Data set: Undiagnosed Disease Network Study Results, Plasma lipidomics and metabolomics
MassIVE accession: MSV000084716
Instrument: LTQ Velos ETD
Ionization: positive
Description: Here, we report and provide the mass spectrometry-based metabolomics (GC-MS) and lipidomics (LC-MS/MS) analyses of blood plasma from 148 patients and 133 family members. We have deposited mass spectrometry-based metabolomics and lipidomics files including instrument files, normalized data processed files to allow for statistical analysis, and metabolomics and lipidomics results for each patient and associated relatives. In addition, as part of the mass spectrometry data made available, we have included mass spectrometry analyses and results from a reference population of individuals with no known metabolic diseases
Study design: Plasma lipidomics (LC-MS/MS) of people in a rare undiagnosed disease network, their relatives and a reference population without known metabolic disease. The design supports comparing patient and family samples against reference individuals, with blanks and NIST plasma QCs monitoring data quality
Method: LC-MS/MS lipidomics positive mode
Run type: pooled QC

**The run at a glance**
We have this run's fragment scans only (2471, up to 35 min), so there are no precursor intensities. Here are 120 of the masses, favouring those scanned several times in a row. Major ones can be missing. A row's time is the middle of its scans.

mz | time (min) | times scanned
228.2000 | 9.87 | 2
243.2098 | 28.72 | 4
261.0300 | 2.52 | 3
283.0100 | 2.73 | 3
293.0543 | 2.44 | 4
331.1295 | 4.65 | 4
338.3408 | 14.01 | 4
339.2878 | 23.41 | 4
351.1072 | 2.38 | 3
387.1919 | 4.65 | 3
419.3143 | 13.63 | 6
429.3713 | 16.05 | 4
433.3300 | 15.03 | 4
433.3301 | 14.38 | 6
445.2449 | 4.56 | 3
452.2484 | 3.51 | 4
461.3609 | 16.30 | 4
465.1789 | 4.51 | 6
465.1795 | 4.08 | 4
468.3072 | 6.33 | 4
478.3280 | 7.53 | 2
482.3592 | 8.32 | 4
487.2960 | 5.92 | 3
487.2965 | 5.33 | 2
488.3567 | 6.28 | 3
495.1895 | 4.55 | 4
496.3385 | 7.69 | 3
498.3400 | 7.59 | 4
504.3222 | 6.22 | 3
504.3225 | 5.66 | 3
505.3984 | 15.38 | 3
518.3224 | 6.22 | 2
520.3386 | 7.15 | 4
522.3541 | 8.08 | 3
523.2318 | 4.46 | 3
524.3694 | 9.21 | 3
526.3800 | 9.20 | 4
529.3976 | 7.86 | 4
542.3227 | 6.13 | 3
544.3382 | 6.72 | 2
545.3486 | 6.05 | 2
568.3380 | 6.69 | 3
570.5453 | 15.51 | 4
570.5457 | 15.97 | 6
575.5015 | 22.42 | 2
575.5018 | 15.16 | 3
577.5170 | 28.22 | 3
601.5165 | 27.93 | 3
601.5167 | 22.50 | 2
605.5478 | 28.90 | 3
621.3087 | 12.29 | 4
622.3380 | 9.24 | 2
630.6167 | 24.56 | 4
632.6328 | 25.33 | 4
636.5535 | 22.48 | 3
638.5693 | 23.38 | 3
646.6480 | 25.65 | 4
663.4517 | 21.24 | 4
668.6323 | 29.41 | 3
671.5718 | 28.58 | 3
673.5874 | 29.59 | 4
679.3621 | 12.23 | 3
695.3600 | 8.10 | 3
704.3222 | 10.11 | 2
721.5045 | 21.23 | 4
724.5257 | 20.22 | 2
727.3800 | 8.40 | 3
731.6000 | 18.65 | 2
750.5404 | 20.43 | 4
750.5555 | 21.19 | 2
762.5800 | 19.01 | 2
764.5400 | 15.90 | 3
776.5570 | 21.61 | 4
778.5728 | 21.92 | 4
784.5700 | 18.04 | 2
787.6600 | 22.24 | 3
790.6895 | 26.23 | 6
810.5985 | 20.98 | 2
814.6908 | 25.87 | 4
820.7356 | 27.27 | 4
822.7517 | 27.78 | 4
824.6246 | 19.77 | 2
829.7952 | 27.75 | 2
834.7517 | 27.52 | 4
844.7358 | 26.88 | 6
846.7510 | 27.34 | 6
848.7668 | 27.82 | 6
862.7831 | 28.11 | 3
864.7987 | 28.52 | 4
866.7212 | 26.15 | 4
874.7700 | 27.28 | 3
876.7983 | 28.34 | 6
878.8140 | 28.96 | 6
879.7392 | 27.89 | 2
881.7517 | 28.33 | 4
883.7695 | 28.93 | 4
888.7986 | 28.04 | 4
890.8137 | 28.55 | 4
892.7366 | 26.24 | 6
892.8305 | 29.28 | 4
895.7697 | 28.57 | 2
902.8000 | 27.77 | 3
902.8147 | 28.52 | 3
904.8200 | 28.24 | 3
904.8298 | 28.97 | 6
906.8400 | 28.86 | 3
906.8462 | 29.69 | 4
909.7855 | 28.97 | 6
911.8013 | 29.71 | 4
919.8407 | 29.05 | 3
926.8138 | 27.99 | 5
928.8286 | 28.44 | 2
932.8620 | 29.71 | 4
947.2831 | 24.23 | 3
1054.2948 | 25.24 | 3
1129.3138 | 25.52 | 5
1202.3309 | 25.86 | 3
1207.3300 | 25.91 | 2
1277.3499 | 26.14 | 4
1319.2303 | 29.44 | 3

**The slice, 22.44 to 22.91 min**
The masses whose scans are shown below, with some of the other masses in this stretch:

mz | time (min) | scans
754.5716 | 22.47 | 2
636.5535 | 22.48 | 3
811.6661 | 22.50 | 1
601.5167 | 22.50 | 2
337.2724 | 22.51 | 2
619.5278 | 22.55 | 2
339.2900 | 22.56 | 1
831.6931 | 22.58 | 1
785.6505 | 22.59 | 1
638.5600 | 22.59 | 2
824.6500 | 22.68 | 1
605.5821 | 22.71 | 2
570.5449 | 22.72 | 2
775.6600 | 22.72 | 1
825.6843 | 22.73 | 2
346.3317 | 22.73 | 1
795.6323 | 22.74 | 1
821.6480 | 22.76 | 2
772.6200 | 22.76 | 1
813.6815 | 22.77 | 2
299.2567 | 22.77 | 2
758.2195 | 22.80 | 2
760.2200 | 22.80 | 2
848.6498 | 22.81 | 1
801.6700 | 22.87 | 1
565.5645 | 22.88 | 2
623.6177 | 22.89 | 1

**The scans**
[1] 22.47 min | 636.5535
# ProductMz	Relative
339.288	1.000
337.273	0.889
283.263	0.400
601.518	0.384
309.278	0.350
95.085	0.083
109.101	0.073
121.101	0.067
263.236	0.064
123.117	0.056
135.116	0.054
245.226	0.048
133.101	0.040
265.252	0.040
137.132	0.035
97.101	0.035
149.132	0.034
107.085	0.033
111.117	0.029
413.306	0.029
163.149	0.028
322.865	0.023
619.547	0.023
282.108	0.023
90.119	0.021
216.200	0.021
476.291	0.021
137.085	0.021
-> DG 18:1_18:2, C39H70O5, [M+NH4]+; diacylglycerol by its class-specific fragments.

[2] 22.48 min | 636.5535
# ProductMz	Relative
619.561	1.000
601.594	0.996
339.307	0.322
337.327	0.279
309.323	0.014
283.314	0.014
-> Reads as inorganic or metal-containing ion. Confidence 0.80.

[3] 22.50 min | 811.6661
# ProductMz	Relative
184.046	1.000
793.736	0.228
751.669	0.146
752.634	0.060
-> Tentative composition C47H92N2O6P+. This scan alone may not settle the call.

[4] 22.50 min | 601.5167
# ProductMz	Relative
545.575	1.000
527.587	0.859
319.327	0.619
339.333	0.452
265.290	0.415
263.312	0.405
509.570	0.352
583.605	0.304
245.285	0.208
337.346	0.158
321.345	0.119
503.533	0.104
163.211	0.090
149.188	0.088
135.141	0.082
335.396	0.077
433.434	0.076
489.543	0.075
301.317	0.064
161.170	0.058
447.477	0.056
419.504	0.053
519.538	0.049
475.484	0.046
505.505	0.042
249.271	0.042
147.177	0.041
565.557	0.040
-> Appears at about the same time as scan 1, and the two masses fit one molecule, C39H70O5, as [M+NH4]+ there and [M+H-H2O]+ here. The ion is then C39H69O4+.

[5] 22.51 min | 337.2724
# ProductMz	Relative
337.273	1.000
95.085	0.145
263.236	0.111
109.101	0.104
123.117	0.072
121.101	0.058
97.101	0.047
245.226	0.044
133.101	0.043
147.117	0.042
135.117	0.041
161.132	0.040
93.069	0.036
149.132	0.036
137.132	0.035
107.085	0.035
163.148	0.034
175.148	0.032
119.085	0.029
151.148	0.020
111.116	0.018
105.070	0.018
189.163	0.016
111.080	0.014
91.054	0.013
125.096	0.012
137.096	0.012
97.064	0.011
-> Composition C21H37O3+; not identified further. Confidence 1.00.

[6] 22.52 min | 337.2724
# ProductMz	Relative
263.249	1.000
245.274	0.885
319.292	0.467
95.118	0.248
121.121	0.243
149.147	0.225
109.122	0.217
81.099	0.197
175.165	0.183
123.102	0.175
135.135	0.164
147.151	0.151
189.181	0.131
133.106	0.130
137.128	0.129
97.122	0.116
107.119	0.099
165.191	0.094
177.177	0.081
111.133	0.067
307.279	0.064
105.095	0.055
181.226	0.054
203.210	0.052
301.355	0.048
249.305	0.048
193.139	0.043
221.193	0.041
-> Tentative composition C21H37O3+. This scan alone may not settle the call.

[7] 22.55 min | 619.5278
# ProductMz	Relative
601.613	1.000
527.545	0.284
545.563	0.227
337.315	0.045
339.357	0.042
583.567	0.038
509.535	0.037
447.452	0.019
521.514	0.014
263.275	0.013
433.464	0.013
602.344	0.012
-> Elutes with scan 1, and together they fit one molecule, C39H70O5, as [M+NH4]+ there and [M+H]+ here. That would make the ion C39H71O5+.

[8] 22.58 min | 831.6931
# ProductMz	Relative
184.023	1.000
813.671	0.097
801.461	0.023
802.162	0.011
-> Tentative composition C47H96N2O7P+. This scan alone may not settle the call.

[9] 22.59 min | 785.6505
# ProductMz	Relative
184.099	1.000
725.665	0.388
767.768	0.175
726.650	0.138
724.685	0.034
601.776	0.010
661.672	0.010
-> Likely formula C45H89N2O6P ([M+H]+, ion C45H90N2O6P+). Confidence 0.81.

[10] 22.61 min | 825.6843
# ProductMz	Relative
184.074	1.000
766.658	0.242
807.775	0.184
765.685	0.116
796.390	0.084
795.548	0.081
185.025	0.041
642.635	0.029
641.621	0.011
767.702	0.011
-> Level 4: C48H94N2O6P+.

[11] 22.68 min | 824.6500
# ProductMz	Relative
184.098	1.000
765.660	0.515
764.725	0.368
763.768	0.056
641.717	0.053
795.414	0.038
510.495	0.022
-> Tentative composition C48H91NO7P+. This scan alone may not settle the call.

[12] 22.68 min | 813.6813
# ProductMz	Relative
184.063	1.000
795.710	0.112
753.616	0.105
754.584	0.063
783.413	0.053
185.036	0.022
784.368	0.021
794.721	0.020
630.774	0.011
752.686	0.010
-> Tentative composition C47H94N2O6P+. Confidence 0.73.

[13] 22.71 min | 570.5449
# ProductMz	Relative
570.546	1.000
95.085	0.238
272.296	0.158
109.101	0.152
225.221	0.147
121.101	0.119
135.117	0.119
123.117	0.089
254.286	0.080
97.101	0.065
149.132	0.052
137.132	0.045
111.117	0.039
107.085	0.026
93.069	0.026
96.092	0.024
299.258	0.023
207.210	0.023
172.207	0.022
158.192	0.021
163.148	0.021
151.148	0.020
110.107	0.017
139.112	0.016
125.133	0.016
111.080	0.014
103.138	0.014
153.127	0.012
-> Tentative composition C35H72NO4+. This scan alone may not settle the call. Confidence 0.76.

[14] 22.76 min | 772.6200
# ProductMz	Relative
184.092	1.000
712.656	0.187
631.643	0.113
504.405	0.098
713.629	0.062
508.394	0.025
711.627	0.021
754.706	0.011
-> Tentative composition C44H87NO7P+. This scan alone may not settle the call. Some main peaks are unassigned, so the spectrum may be mixed.

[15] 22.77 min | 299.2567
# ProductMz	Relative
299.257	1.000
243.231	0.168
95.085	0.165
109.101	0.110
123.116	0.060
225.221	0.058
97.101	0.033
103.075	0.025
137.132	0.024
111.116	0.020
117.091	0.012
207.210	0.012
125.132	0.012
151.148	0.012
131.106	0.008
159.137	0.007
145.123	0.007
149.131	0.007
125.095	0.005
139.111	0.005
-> Composition C18H35O3+; not identified further. Confidence 0.99. Likely class: Glycerolipids.

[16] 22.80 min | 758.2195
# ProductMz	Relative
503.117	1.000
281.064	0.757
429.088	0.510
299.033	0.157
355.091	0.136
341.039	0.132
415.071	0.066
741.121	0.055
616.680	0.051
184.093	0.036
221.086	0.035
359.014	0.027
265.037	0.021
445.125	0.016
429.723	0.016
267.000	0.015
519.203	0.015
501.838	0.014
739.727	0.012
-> Reads as siloxane background ion. This scan alone may not settle the call. Confidence 0.93.

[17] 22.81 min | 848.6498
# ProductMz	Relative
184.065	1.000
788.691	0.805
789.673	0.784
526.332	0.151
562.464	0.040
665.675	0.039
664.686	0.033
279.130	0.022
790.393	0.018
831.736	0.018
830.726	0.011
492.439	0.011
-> Tentative composition C50H91NO7P+. This scan alone may not settle the call.

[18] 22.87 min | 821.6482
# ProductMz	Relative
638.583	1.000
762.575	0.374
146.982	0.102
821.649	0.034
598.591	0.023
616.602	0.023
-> Likely formula C46H91N2O6P ([M+Na]+, ion C46H91N2NaO6P+). Confidence 0.99. Likely class: Sphingolipids.

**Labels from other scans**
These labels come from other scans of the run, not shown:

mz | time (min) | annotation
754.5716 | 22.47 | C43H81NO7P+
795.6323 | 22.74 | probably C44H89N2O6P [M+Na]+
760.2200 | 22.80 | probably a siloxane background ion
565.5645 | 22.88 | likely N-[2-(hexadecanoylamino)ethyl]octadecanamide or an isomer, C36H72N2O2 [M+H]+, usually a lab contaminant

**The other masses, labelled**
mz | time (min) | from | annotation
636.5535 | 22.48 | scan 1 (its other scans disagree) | DG 18:1_18:2, C39H70O5 [M+NH4]+
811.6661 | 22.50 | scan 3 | tentatively C47H92N2O6P+
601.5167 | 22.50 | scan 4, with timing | probably [M+H-H2O]+ of the molecule that gives 636.5535 (DG 18:1_18:2)
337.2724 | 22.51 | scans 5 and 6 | C21H37O3+
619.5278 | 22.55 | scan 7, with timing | probably [M+H]+ of the molecule that gives 636.5535 (DG 18:1_18:2)
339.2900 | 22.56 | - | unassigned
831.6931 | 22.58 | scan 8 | tentatively C47H96N2O7P+
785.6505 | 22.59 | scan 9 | probably C45H89N2O6P [M+H]+
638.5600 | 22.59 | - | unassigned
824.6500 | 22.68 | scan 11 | tentatively C48H91NO7P+
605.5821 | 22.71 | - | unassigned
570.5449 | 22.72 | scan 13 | tentatively C35H72NO4+
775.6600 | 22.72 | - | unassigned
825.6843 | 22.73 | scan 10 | C48H94N2O6P+
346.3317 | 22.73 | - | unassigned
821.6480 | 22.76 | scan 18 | probably C46H91N2O6P [M+Na]+
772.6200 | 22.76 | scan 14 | tentatively C44H87NO7P+ (the spectrum may be mixed)
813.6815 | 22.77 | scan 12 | tentatively C47H94N2O6P+
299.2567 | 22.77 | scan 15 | C18H35O3+
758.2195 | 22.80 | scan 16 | probably a siloxane background ion
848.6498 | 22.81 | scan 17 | tentatively C50H91NO7P+
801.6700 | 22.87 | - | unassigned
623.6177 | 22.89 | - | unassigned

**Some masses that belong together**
- At 22.48 min, 3 masses probably come from one molecule, DG 18:1_18:2 (C39H70O5): 636.5535 [M+NH4]+, 619.5278 [M+H]+ and 601.5167 [M+H-H2O]+.